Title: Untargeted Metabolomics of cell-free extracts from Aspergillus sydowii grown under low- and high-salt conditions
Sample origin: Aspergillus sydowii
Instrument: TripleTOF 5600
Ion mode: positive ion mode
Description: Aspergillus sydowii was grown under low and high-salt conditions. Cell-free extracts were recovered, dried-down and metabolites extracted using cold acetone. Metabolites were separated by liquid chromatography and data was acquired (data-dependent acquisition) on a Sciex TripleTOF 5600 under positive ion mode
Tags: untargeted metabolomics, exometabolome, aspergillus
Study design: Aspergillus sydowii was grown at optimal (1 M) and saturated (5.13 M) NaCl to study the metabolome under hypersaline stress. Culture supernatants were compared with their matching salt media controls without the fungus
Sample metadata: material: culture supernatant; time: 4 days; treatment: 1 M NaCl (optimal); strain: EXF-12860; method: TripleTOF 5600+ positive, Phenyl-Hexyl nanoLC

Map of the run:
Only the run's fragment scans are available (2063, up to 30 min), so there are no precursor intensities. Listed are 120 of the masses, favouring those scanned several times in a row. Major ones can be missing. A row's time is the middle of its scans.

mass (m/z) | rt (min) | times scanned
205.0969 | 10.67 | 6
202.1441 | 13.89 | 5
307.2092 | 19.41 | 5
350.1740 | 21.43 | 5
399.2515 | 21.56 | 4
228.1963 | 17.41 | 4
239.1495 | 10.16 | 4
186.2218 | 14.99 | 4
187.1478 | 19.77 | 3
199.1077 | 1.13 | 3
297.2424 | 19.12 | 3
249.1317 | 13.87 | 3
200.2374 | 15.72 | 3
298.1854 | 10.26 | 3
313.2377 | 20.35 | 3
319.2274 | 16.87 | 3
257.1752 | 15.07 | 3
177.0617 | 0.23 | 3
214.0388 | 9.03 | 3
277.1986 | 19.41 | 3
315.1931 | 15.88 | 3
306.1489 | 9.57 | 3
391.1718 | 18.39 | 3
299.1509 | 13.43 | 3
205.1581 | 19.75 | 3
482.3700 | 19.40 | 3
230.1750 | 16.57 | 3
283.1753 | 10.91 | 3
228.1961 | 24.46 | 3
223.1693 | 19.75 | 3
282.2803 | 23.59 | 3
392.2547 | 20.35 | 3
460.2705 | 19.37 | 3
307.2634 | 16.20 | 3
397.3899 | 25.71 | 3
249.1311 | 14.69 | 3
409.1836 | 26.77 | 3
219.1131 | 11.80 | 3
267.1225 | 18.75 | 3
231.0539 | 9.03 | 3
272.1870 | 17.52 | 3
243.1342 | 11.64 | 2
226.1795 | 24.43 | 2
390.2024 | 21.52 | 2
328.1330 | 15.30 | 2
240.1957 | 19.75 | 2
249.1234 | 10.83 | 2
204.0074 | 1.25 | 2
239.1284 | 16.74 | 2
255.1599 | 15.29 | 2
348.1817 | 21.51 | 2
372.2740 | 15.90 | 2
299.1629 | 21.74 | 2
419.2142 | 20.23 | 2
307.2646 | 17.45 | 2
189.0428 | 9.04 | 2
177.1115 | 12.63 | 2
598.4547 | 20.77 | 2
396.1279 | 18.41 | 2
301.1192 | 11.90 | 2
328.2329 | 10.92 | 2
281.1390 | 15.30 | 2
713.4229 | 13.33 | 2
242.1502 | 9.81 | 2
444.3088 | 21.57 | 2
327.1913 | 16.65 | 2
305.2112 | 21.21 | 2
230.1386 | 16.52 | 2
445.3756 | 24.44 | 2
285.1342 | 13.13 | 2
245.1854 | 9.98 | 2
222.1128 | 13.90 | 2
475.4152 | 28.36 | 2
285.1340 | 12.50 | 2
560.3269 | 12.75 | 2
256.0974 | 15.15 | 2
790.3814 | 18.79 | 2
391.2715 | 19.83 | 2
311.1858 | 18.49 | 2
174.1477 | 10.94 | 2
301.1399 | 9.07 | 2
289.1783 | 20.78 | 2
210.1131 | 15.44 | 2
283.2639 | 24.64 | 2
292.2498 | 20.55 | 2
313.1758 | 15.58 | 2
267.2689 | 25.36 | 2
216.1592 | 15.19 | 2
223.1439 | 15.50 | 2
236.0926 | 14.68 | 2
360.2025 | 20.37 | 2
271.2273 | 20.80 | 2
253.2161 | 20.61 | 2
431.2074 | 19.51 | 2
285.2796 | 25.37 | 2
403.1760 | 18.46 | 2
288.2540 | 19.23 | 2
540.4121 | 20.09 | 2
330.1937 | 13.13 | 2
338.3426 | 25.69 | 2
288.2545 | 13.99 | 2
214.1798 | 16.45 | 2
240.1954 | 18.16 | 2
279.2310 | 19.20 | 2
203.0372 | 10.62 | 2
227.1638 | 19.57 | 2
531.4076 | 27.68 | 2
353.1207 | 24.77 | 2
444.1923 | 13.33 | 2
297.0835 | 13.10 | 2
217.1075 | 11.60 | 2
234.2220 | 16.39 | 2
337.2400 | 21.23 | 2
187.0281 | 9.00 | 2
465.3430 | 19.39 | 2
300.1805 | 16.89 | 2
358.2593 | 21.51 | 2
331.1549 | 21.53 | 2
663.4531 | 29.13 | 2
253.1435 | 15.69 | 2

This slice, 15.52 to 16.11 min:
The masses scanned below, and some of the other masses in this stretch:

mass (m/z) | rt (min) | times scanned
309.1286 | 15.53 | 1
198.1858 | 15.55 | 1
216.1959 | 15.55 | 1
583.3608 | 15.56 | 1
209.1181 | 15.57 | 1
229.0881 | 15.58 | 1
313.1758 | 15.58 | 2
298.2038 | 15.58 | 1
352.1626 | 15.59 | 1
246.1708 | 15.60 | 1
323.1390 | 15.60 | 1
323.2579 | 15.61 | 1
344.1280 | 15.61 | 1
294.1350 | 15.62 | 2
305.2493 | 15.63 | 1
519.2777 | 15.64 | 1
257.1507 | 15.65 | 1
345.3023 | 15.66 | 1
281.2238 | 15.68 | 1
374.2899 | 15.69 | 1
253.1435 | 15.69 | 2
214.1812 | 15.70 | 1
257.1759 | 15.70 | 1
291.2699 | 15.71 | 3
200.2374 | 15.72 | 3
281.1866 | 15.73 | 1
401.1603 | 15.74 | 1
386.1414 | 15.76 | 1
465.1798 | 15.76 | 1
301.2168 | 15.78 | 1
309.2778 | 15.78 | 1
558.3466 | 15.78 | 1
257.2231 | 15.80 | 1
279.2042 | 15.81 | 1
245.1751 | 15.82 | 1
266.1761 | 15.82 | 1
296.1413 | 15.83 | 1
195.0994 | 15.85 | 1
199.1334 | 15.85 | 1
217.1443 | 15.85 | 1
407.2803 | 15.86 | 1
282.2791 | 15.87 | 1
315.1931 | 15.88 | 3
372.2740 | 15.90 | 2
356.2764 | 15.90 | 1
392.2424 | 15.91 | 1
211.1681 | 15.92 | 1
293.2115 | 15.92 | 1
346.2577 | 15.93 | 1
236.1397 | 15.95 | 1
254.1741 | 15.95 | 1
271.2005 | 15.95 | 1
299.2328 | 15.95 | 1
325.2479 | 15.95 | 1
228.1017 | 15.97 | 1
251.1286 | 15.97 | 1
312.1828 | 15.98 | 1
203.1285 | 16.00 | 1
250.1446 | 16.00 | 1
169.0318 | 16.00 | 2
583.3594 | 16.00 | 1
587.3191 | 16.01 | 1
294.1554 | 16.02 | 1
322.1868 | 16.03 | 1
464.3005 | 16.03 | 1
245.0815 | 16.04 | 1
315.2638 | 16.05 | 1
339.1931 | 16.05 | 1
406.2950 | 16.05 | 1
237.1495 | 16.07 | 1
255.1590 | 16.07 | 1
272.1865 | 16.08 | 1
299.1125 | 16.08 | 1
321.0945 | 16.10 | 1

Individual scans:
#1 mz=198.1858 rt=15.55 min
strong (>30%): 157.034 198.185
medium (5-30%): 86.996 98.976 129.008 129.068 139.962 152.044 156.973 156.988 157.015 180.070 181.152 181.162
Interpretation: Ion formula probably C12H24NO+.

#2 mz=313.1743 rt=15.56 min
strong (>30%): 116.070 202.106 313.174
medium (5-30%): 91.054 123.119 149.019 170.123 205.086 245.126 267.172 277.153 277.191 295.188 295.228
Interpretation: Precursor loses 2 H2O to 277.153. By mass alone: 116.070 C5H10NO2+, 91.054 C7H7+. Possible markers: 91.054 (benzyl or tropylium). Candidate ion formulas, none certain: C15H25N2O5+ 0.23.

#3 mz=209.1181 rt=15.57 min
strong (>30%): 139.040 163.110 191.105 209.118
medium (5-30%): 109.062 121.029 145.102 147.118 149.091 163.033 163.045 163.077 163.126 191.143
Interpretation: C12H17O3+; most likely C12H16O3 as [M+H]+. No structure assigned.

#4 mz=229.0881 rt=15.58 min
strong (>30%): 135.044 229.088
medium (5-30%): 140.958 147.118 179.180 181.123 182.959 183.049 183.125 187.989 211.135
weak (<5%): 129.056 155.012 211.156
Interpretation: Ion formula probably C14H13O3+. A better scan would help confirm this.

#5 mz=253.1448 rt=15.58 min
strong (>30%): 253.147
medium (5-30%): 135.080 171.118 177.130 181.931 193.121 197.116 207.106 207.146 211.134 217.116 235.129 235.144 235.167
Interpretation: Precursor loses C2H2O to 211.134.

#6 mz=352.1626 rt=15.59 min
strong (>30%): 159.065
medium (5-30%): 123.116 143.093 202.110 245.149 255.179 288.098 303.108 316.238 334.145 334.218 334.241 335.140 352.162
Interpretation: Candidate ion formulas, none certain: C13H27N3O6P+ 0.35.

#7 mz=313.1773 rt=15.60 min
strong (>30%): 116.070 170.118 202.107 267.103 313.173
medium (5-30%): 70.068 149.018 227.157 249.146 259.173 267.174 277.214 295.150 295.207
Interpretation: By mass alone: 116.070 C5H10NO2+. Candidate ion formulas, none certain: C15H25N2O5+ 0.15.

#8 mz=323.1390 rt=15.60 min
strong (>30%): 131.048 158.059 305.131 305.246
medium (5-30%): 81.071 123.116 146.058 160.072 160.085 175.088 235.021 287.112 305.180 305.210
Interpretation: Precursor loses H2O to 305.131. By mass alone: 81.071 C6H9+. Candidate ion formulas, none certain: C11H23N4O5S+ 0.14.

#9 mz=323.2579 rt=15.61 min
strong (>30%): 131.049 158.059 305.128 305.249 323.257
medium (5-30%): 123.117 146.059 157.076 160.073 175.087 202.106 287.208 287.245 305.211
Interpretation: Ion formula probably C20H35O3+. The call may need more than this one scan.

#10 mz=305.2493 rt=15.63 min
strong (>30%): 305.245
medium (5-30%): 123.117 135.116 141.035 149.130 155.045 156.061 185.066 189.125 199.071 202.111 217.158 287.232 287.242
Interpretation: Ion formula probably C20H33O2+.

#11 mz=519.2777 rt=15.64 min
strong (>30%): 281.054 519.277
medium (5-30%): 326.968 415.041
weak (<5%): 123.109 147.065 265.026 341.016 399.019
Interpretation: Composition C23H44NaO11+; not identified further. This ion alone may not settle the call.

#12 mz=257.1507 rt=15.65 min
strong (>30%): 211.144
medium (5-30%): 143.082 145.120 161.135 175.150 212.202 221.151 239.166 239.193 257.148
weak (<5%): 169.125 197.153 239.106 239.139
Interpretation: Ion formula probably C12H21N2O4+.
Peak formulas, by exact mass:
- 143.082 = C6H11N2O2+
- 211.144 = C11H19N2O2+ loss of CH2O2
- 257.148 = C12H21N2O4+ precursor
Structure candidates for C12H20N2O4 [M+H]+, most likely first:
- 2-amino-3-(4-hexyl-3-oxo-1,2-oxazol-5-yl)propanoic acid, CCCCCCc1c(CC(N)C(=O)O)o[nH]c1=O (0.13)
- not listed (0.87)

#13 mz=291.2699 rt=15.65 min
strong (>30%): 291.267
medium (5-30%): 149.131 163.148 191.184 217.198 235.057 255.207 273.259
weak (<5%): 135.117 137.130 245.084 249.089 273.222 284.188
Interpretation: Composition C20H35O+; not identified further.

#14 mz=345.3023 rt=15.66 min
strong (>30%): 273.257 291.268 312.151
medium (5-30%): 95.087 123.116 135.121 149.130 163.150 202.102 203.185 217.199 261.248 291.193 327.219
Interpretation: No confident match or formula.

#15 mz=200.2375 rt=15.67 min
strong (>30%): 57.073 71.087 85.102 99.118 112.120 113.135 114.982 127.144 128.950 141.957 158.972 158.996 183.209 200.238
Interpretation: Ion formula probably C13H30N+. A better scan would help confirm this. Much of the strong signal is not assigned to this ion.

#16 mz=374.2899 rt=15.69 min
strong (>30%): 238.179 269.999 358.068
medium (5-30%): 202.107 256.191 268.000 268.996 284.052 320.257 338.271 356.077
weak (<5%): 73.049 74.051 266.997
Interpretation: Ion formula probably C20H40NO5+. This ion alone may not settle the call. Much of the strong signal is not assigned to this ion.

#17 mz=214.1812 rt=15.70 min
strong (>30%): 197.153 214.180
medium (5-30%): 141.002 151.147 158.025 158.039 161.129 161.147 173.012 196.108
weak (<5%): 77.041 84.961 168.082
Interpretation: Ion formula probably C12H24NO2+. The call may need more than this one scan.
Peak formulas, by exact mass:
- 197.153 = C12H21O2+ loss of NH3
- 214.180 = C12H24NO2+ precursor

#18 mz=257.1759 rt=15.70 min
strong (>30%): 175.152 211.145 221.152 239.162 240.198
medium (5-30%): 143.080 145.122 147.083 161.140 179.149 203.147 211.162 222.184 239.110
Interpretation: Ion formula probably C14H25O4+.

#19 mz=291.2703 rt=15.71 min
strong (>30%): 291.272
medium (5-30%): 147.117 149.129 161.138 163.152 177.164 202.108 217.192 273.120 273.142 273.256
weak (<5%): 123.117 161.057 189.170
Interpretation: By mass alone: 147.117 C11H15+, 123.117 C9H15+.

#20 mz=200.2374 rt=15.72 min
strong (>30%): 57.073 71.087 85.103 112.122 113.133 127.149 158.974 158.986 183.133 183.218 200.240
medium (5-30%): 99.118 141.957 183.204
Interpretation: By mass alone: 127.149 C9H19+, 113.133 C8H17+, 99.118 C7H15+.

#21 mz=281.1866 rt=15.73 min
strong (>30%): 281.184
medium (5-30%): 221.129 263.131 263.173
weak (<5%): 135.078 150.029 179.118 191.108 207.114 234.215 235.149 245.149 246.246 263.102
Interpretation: C15H25N2O3+; most likely C15H24N2O3 as [M+H]+. No structure assigned.

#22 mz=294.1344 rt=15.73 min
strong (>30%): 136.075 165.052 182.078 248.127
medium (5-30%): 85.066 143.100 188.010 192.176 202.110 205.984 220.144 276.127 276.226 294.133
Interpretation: Composition C15H20NO5+; not identified further. A better scan would help confirm this.

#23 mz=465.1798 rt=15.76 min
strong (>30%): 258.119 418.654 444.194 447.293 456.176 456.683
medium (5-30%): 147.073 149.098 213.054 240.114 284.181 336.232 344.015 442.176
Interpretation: By mass alone: 149.098 C10H13O+.

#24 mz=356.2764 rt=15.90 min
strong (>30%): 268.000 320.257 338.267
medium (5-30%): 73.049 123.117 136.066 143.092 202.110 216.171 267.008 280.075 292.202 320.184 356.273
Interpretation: Precursor loses H2O to 338.267, 2 H2O to 320.257. By mass alone: 143.092 C5H11N4O+, 123.117 C9H15+.

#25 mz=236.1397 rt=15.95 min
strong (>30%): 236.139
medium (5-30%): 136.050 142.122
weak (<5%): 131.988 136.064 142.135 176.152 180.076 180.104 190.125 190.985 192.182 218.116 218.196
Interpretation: Precursor loses C4H8 to 180.076. Candidate ion formulas, none certain: C12H18N3O2+ 0.16.

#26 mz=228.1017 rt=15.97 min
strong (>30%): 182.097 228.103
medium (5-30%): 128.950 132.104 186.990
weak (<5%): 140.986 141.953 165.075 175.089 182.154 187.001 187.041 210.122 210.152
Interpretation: C14H14NO2+; most likely C14H13NO2 as [M+H]+. No structure assigned.
Peak formulas, by exact mass:
- 182.097 = C13H12N+ loss of CH2O2
- 228.103 = C14H14NO2+ precursor

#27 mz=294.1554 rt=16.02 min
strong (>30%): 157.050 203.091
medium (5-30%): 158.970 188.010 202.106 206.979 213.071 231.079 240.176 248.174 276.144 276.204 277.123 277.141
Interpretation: [M+NH4]+ of C12H20O7; a weak lead is Triethyl citrate, CCOC(=O)CC(O)(CC(=O)OCC)C(=O)OCC or something close to it. A better scan would help confirm this.
Peak formulas, by exact mass:
- 157.050 = C7H9O4+
- 203.091 = C9H15O5+ loss of C3H9NO2
- 276.144 = C12H22NO6+ loss of H2O
Structure candidates for C12H20O7 [M+NH4]+, most likely first:
- Triethyl citrate, CCOC(=O)CC(O)(CC(=O)OCC)C(=O)OCC (0.41)
- CCOC(=O)C1OC(C)(OCC)OC1C(=O)OCC (0.10)
- CCOC(=O)C(O)C1CCC(C(O)C(=O)OCC)O1 (0.08)
- triethyl 1-hydroxypropane-1,2,3-tricarboxylate, CCOC(=O)CC(C(=O)OCC)C(O)C(=O)OCC (0.06)
- diethyl 3-hydroxy-3-(2-methoxyacetyl)pentanedioate, CCOC(=O)CC(O)(CC(=O)OCC)C(=O)COC (0.05)
- not listed (0.30)

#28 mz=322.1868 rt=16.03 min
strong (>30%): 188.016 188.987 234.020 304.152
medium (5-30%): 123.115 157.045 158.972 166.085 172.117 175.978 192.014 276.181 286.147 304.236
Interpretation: Ion formula probably C14H28NO7+. The call may need more than this one scan.

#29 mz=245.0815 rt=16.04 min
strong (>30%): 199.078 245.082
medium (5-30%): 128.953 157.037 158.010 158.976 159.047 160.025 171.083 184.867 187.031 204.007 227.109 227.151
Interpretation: Ion formula probably C14H13O4+.

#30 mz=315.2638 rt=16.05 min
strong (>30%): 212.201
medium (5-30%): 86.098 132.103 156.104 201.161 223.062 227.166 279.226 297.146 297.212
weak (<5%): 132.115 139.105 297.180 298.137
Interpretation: C17H35N2O3+; most likely C17H34N2O3 as [M+H]+. No structure assigned.
Peak formulas, by exact mass:
- 132.103 = C6H14NO2+
- 201.161 = C10H21N2O2+
- 212.201 = C13H26NO+
- 227.166 = C13H23O3+ loss of C4H12N2

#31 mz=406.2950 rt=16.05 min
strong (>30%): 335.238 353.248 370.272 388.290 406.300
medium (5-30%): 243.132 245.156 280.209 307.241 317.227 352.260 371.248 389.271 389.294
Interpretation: C24H40NO4+; most likely C24H39NO4 as [M+H]+. No structure assigned. Class: Steroids and steroid derivatives.
Peak formulas, by exact mass:
- 245.156 = C16H21O2+
- 307.241 = C23H31+
- 317.227 = C24H29+
- 335.238 = C24H31O+
- 353.248 = C24H33O2+ loss of 2 H2O + NH3
- 370.272 = C24H36NO2+ loss of 2 H2O
- 389.271 = C24H37O4+ loss of NH3
- 406.300 = C24H40NO4+ precursor
Structure candidates for C24H39NO4 [M+H]+, most likely first:
- CC(CCC(N)=O)C1CCC2C3C(=O)CC4CC(O)CCC4(C)C3CC(O)C12C (in silico) (0.15)
- not listed (0.85)

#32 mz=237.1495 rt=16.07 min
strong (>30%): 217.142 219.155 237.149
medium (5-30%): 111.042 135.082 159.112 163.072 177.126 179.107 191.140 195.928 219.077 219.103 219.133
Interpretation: Ion formula probably C14H21O3+. This ion alone may not settle the call. Much of the strong signal is not assigned to this ion.

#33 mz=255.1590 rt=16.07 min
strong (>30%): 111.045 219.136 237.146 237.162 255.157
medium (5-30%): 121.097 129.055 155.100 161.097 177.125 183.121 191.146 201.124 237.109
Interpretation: C14H23O4+; most likely C14H22O4 as [M+H]+. No structure assigned.

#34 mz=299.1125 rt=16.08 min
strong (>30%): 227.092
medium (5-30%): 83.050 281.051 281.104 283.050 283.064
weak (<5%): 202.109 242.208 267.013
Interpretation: Appears at about the same time as scan 27, and the two masses fit one molecule, C12H20O7, as [M+NH4]+ there and [M+Na]+ here. Without that clue: Ion formula probably C14H19O7+. This ion alone may not settle the call.
Peak formulas, by exact mass:
- 83.050 = C5H7O+
- 227.092 = C11H15O5+ loss of C3H4O2
- 281.104 = C14H17O6+ loss of H2O

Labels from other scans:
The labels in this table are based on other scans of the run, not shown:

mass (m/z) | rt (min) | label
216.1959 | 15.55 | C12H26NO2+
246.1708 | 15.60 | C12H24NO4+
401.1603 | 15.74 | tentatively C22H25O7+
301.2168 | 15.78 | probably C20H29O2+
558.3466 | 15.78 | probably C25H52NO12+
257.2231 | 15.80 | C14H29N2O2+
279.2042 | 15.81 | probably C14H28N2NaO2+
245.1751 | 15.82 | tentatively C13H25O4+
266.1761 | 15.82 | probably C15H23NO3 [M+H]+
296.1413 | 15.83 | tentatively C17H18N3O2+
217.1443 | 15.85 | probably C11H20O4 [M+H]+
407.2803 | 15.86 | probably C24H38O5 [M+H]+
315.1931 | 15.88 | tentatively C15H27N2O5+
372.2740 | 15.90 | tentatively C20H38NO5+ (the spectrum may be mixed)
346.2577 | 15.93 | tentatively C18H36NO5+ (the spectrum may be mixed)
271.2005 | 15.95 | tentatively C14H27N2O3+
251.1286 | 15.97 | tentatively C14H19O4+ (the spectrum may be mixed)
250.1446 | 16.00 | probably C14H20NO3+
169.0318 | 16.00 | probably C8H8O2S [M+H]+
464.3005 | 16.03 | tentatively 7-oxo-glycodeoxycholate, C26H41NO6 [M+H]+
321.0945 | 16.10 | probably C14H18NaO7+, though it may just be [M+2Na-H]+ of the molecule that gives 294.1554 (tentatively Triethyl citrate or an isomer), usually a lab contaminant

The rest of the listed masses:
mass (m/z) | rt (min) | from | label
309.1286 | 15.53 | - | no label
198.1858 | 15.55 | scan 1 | tentatively C12H24NO+
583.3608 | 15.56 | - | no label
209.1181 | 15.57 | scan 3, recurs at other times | probably C12H16O3 [M+H]+ (perhaps background, or a peak's tail)
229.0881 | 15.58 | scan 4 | tentatively C14H13O3+
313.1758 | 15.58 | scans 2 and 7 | no label
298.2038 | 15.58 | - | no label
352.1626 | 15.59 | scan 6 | no label
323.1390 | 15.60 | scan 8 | no label
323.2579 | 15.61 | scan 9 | tentatively C20H35O3+
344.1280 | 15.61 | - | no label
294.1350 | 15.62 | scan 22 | probably C15H20NO5+
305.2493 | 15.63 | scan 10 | tentatively C20H33O2+
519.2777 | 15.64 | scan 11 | probably C23H44NaO11+
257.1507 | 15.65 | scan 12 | tentatively C12H21N2O4+
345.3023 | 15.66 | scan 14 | no label
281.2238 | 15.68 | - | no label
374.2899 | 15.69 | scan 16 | tentatively C20H40NO5+ (the spectrum may be mixed)
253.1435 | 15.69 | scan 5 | no label
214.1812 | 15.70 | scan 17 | tentatively C12H24NO2+
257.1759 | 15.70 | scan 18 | tentatively C14H25O4+
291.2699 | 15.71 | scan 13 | probably C20H35O+
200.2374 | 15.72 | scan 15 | tentatively C13H30N+ (the spectrum may be mixed)
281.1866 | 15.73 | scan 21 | probably C15H24N2O3 [M+H]+
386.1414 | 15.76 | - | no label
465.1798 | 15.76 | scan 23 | no label
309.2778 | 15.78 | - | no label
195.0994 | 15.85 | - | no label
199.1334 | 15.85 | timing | probably [M+H-H2O]+ of the molecule that gives 217.1443 (C11H20O4)
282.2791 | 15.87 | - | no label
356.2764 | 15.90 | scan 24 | no label
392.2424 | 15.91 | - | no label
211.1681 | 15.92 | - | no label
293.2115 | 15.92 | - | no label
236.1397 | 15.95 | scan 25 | no label
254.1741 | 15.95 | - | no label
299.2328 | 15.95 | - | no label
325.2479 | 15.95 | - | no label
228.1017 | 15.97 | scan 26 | probably C14H13NO2 [M+H]+
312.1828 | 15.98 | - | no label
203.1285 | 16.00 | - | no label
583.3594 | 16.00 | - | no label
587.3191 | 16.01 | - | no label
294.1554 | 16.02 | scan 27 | tentatively Triethyl citrate or an isomer, C12H20O7 [M+NH4]+, usually a lab contaminant
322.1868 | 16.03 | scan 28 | tentatively C14H28NO7+
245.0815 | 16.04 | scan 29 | tentatively C14H13O4+
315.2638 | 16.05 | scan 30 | probably C17H34N2O3 [M+H]+
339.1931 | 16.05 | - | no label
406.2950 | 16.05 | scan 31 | probably C24H39NO4 [M+H]+
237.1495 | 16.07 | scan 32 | tentatively C14H21O3+ (the spectrum may be mixed)
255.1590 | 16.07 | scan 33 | probably C14H22O4 [M+H]+
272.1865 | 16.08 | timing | probably [M+NH4]+ of the molecule that gives 255.1590 (C14H22O4)
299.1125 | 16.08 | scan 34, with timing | tentatively C14H19O7+, though it may just be [M+Na]+ of the molecule that gives 294.1554 (tentatively Triethyl citrate or an isomer), usually a lab contaminant

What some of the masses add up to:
- At 15.85 min, 2 masses probably come from one molecule, C11H20O4: 217.1443 [M+H]+ and 199.1334 [M+H-H2O]+.
- At 16.07 min, 2 masses probably come from one molecule, C14H22O4: 255.1590 [M+H]+ and 272.1865 [M+NH4]+.